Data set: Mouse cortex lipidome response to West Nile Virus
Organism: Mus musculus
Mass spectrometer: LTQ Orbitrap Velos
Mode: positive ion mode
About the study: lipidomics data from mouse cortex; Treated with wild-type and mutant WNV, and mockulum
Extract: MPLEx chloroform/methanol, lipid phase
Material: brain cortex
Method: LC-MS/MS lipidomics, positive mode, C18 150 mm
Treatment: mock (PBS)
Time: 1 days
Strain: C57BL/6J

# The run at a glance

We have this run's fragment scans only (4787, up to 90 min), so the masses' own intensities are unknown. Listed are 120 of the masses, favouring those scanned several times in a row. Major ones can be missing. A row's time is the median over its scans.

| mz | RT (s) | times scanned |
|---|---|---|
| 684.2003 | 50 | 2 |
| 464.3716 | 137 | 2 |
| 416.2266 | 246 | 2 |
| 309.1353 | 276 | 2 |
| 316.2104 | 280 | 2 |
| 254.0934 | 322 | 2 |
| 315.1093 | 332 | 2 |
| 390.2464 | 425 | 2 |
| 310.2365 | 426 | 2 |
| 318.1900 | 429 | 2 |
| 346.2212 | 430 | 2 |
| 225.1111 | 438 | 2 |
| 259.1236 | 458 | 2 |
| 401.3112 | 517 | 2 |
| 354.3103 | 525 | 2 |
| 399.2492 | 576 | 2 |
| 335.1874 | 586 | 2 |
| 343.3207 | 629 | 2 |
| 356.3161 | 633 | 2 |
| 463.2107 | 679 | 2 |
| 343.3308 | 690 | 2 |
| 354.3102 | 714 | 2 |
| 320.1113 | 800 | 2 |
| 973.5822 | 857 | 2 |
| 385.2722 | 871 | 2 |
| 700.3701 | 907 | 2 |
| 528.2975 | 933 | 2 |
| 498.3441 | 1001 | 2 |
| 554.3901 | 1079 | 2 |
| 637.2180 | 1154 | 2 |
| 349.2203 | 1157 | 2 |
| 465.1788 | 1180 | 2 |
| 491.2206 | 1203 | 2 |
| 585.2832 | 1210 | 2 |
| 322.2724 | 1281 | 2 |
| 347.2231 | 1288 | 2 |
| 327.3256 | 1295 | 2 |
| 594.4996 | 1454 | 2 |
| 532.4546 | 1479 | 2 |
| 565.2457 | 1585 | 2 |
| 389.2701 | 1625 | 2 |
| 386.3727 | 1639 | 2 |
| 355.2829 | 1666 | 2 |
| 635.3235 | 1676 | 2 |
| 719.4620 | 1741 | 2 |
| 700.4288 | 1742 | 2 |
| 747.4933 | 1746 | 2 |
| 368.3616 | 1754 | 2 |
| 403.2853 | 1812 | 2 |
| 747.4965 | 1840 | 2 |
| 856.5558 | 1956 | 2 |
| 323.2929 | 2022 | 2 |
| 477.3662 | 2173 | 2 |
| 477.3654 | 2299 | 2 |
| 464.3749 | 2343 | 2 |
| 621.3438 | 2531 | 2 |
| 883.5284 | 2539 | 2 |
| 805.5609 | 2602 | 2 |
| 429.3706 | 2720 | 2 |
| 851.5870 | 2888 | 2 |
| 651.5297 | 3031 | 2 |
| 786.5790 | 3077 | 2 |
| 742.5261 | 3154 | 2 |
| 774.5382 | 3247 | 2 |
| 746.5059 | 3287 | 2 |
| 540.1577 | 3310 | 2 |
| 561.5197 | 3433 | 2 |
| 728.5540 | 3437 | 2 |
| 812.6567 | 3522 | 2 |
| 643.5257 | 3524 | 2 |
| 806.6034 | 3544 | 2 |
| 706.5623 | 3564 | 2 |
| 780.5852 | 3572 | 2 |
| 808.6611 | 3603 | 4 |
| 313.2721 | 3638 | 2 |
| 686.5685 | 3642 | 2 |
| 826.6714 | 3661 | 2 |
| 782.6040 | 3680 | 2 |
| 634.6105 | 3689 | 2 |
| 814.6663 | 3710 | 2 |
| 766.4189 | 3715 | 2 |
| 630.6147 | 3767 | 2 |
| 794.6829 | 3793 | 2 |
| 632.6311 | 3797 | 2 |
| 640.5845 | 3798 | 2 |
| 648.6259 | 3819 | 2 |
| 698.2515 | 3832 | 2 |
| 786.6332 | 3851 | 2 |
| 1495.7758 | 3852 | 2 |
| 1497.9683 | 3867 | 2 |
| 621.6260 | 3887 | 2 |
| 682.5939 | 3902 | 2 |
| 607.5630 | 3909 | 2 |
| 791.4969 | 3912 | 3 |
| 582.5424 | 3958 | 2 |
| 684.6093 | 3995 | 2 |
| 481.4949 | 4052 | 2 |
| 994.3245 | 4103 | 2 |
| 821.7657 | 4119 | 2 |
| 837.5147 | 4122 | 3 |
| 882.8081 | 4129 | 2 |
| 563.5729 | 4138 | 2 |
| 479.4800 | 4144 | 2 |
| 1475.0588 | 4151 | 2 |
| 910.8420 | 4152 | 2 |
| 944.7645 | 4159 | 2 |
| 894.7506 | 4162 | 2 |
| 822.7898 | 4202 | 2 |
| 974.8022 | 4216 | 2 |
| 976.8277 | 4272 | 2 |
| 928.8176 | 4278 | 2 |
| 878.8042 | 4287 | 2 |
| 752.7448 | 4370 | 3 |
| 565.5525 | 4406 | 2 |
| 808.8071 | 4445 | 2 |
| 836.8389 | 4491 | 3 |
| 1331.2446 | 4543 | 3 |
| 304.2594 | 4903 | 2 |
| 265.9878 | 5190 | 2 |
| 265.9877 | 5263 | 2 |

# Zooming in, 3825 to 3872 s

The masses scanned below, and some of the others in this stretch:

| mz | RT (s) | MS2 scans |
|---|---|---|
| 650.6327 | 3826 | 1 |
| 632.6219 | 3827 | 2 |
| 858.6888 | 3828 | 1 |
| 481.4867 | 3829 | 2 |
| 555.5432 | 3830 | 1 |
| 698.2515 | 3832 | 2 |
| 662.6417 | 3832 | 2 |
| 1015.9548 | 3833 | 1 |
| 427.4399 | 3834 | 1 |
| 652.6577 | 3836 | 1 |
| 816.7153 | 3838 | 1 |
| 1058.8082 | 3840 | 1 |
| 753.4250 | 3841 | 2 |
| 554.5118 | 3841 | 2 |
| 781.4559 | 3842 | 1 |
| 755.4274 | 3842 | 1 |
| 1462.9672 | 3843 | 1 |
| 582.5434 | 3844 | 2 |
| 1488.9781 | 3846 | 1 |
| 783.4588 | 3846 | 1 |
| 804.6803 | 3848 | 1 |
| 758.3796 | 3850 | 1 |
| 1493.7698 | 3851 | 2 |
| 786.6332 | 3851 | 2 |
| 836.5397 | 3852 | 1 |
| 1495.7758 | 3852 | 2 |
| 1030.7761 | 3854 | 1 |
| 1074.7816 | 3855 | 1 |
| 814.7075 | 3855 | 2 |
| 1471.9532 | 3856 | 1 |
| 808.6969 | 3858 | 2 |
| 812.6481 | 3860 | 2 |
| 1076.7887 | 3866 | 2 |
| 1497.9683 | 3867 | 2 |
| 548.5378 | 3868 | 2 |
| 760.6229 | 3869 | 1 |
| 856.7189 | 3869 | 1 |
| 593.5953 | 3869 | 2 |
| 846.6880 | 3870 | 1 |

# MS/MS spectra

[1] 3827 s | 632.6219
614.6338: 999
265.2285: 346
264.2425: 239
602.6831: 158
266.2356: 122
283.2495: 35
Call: Best ion formula, uncertain: C42H80NO2+. What was isolated is the M+2 isotope of that ion.

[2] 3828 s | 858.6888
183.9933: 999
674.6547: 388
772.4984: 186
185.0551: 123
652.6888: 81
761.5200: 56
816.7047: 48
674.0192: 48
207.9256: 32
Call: Tentatively the lipid PC 41:1 (C49H96NO8P, [M+H]+). This scan alone may not settle the call.

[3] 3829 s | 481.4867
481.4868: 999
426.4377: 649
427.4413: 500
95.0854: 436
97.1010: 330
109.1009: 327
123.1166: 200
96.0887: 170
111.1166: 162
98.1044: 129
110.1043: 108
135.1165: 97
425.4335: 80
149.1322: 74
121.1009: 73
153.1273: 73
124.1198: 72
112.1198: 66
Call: Low-mass fragments fit 153.1273 C10H17O+, 149.1322 C11H17+, 135.1165 C10H15+, 123.1166 C9H15+, 121.1009 C9H13+, 111.1166 C8H15+, 109.1009 C8H13+, 97.1010 C7H13+, 95.0854 C7H11+. No formula scored well. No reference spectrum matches.

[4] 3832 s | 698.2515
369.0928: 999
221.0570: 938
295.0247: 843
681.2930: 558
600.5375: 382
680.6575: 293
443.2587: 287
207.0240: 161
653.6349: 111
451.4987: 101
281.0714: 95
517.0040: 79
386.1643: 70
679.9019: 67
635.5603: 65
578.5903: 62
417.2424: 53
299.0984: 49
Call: Likely siloxane background ion. This scan alone may not settle the call.

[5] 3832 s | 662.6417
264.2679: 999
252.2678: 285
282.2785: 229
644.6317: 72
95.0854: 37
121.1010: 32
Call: Cer 18:1;O2/25:1, C43H83NO3, [M+H]+; ceramide by its class-specific fragments.
Annotated peaks: 252.2678 = C17H34N+; 264.2679 = C18H34N+; 282.2785 = C18H36NO+; 644.6317 = C43H82NO2+

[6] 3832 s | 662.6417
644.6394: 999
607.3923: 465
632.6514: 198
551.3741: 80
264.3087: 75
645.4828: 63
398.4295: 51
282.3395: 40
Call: Best ion formula, uncertain: C43H84NO3+.

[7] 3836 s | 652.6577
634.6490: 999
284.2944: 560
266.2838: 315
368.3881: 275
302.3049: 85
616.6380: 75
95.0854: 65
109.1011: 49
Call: [M+H]+ of Cer 42:0;O2, C42H85NO3; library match, given at the level the spectrum supports.
Annotated peaks: 95.0854 = C7H11+; 109.1011 = C8H13+; 266.2838 = C18H36N+; 284.2944 = C18H38NO+; 302.3049 = C18H40NO2+; 368.3881 = C24H50NO+; 616.6380 = C42H82NO+; 634.6490 = C42H84NO2+

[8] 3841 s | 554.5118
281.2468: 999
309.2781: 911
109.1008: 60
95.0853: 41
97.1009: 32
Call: Ion formula C34H68NO4+; adduct and structure open.
Annotated peaks: 95.0853 = C7H11+; 109.1008 = C8H13+; 281.2468 = C18H33O2+; 309.2781 = C20H37O2+

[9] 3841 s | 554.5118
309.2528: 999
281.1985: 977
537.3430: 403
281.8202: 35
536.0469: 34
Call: Best ion formula, uncertain: C34H68NO4+. Much of the strong signal is not assigned to this ion.

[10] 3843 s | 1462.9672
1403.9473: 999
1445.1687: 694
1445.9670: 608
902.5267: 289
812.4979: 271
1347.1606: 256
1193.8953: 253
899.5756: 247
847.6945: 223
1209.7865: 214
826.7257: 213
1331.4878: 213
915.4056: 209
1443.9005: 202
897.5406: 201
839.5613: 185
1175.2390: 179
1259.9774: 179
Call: Best ion formula, uncertain: C81H142NO17P2+. Much of the strong signal is not assigned to this ion.

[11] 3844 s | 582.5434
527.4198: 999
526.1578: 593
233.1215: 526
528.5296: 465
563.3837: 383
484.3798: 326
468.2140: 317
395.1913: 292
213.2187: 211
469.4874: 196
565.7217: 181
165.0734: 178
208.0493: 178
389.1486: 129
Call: Best ion formula, uncertain: C36H72NO4+. This scan alone may not settle the call.

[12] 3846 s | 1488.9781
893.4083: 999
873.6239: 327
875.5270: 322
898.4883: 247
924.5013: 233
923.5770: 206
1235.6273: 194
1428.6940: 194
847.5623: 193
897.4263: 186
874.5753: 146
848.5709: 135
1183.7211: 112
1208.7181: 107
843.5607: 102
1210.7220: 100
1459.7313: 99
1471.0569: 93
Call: Best ion formula, uncertain: C83H144NO17P2+. This scan alone may not settle the call. Much of the strong signal is not assigned to this ion.

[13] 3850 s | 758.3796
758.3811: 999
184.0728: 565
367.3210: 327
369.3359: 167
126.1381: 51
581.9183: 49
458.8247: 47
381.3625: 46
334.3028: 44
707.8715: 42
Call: Formula C41H49F2N7O5 ([M+H]+), rings plus double bonds: 20. No structure assigned.
Annotated peaks: 334.3028 = C18H38F2N3+; 758.3811 = C41H50F2N7O5+ (precursor)

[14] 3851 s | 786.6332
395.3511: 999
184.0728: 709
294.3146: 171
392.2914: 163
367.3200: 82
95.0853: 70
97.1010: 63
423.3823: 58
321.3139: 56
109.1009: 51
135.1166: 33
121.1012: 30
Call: Ion formula C45H89NO7P+; adduct and structure open.
Annotated peaks: 95.0853 = C7H11+; 97.1010 = C7H13+; 109.1009 = C8H13+; 184.0728 = C5H15NO4P+; 294.3146 = C20H40N+; 321.3139 = C22H41O+; 367.3200 = C23H43O3+; 392.2914 = C20H43NO4P+; 395.3511 = C25H47O3+; 423.3823 = C27H51O3+

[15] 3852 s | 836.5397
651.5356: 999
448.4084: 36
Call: Best ion formula, uncertain: C46H79NO10P+.

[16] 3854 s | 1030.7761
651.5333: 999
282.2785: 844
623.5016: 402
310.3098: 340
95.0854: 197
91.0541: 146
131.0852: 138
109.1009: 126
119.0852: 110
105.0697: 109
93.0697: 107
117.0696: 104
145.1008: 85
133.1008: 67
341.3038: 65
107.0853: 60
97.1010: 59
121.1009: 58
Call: Best ion formula, uncertain: C61H109NO9P+. This scan alone may not settle the call.
Annotated peaks: 91.0541 = C7H7+; 93.0697 = C7H9+; 95.0854 = C7H11+; 97.1010 = C7H13+; 105.0697 = C8H9+; 107.0853 = C8H11+; 109.1009 = C8H13+; 117.0696 = C9H9+; 119.0852 = C9H11+; 121.1009 = C9H13+; 131.0852 = C10H11+; 133.1008 = C10H13+; 145.1008 = C11H13+; 282.2785 = C18H36NO+; 310.3098 = C20H40NO+; 341.3038 = C21H41O3+
Candidates for C61H108NO9P [M+H]+, with the chance of each: CCC=CCC=CCC=CCCCCCCCCCC(=O)OCC(COP(=O)(O)OCCNC(=O)CCCCCCCCCCCCCCC)OC(=O)CCCCCCCCCC=CCC=CCC=CCC, p=6%; CCC=CCC=CCC=CCC=CCC=CCC=CCCCCCCCCCCCCCCCCC(=O)OCC(COP(=O)(O)OCCNC(=O)CCCCCCCCCCCCCCC)OC(=O)CCC, p=3%; CCC=CCC=CCC=CCCCCCCCCCC(=O)OC(COC(=O)CCCCCCC=CCC=CCC=CCCCCC)COP(=O)(O)OCCNC(=O)CCCCCCCCCCCCCCC, p=3%; none of these, p=88%

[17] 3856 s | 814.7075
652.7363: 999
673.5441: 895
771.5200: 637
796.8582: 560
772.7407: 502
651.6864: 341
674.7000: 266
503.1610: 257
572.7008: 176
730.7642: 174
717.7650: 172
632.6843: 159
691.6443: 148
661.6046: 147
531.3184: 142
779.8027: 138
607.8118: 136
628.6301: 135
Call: Best ion formula, uncertain: C48H96NO8+. This scan alone may not settle the call.

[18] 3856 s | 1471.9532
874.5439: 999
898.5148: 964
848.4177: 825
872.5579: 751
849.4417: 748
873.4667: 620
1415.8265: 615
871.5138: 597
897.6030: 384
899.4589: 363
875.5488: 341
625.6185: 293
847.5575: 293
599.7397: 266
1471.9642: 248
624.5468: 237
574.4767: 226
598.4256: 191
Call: Best ion formula, uncertain: C83H141O17P2+. This ion alone may not settle the call. Much of the strong signal is not assigned to this ion.

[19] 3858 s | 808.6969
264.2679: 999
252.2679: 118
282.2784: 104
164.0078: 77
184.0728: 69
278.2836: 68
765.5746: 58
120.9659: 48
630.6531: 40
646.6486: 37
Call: C49H94NO7+; most likely C49H95NO8 as [M+H-H2O]+. No structure assigned.
Annotated peaks: 252.2679 = C17H34N+; 264.2679 = C18H34N+; 278.2836 = C19H36N+; 282.2784 = C18H36NO+

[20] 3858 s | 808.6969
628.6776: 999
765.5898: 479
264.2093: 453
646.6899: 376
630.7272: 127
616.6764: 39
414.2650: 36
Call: C49H94NO7+; most likely C49H95NO8 as [M+H-H2O]+. No structure assigned. This scan alone may not settle the call.
Annotated peaks: 264.2093 = C17H28O2+•; 628.6776 = C44H86N+

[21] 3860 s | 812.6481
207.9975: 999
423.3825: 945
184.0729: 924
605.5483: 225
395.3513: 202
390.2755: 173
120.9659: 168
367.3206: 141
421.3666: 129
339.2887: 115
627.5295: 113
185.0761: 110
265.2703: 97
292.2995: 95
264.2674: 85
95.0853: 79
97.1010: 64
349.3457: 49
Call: Ion formula C47H91NO7P+; adduct and structure open. Likely class: Glycerophospholipids.
Annotated peaks: 95.0853 = C7H11+; 97.1010 = C7H13+; 184.0729 = C5H15NO4P+; 264.2674 = C18H34N+; 292.2995 = C20H38N+; 339.2887 = C21H39O3+; 349.3457 = C24H45O+; 367.3206 = C23H43O3+; 390.2755 = C20H41NO4P+; 395.3513 = C25H47O3+; 421.3666 = C27H49O3+; 423.3825 = C27H51O3+; 605.5483 = C39H73O4+

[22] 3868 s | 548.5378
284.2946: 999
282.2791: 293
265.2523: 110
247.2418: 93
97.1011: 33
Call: Ion formula C36H70NO2+; adduct and structure open.
Annotated peaks: 247.2418 = C18H31+; 265.2523 = C18H33O+; 282.2791 = C18H36NO+; 284.2946 = C18H38NO+

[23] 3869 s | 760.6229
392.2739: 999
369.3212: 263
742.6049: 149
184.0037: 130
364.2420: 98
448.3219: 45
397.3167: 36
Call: Best ion formula, uncertain: C43H87NO7P+. This scan alone may not settle the call.

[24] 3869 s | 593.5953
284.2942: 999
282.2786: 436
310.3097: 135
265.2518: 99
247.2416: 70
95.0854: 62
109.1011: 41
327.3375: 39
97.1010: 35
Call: C38H77N2O2+; most likely C38H76N2O2 as [M+H]+. No structure assigned. Likely class: Fatty Acyls.
Annotated peaks: 95.0854 = C7H11+; 109.1011 = C8H13+; 247.2416 = C18H31+; 265.2518 = C18H33O+; 282.2786 = C18H36NO+; 284.2942 = C18H38NO+; 310.3097 = C20H40NO+
Candidates for C38H76N2O2 [M+H]+, with the chance of each: N-[1-(octadecanoylamino)ethyl]octadecanamide, CCCCCCCCCCCCCCCCCC(=O)NC(C)NC(=O)CCCCCCCCCCCCCCCCC, p=38%; none of these, p=62%

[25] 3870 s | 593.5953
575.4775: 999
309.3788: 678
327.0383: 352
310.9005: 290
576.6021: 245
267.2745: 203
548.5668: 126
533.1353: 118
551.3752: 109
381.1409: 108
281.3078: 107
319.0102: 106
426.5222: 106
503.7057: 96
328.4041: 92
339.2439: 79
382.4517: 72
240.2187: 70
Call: Ion formula C38H77N2O2+; adduct and structure open. This scan alone may not settle the call.

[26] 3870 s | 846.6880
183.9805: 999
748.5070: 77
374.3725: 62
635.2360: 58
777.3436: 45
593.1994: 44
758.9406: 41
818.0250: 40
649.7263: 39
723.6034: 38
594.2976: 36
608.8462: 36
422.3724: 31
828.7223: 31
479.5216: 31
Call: Best ion formula, uncertain: C48H97NO8P+. This scan alone may not settle the call.

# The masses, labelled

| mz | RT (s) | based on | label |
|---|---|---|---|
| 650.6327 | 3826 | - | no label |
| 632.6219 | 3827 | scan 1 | perhaps an isotope peak of C42H80NO2+ |
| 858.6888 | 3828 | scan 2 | tentatively PC 41:1, C49H96NO8P [M+H]+ |
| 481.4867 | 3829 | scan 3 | no label |
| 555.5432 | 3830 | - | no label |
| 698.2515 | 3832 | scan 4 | probably a siloxane background ion |
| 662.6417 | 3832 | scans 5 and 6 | Cer 18:1;O2/25:1, C43H83NO3 [M+H]+ |
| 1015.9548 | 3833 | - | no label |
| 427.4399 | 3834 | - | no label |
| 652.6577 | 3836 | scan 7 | putatively Cer 42:0;O2, C42H85NO3 [M+H]+ |
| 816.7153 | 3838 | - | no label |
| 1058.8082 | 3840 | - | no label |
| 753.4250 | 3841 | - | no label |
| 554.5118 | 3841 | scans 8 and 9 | C34H68NO4+ |
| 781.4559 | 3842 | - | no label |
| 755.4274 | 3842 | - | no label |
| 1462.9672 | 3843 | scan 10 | tentatively C81H142NO17P2+ (the spectrum may be mixed) |
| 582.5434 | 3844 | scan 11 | tentatively C36H72NO4+ |
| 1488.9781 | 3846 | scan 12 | tentatively C83H144NO17P2+ (the spectrum may be mixed) |
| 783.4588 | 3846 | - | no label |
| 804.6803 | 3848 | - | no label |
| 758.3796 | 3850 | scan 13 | probably C41H49F2N7O5 [M+H]+ |
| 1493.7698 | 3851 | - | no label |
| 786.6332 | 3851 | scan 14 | C45H89NO7P+ |
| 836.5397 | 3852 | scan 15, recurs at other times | tentatively C46H79NO10P+ (perhaps background, or a peak's tail) |
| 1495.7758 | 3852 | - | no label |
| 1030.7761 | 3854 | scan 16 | tentatively C61H109NO9P+ |
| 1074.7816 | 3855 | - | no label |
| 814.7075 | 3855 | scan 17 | tentatively C48H96NO8+ |
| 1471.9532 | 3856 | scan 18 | tentatively C83H141O17P2+ (the spectrum may be mixed) |
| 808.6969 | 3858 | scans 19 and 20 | probably C49H95NO8 [M+H-H2O]+ |
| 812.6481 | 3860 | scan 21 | C47H91NO7P+ |
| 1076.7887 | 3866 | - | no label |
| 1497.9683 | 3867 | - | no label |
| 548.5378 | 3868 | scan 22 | C36H70NO2+ |
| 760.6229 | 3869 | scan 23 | tentatively C43H87NO7P+ |
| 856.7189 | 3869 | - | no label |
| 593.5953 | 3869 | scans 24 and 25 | probably C38H76N2O2 [M+H]+ |
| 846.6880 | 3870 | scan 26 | tentatively C48H97NO8P+ |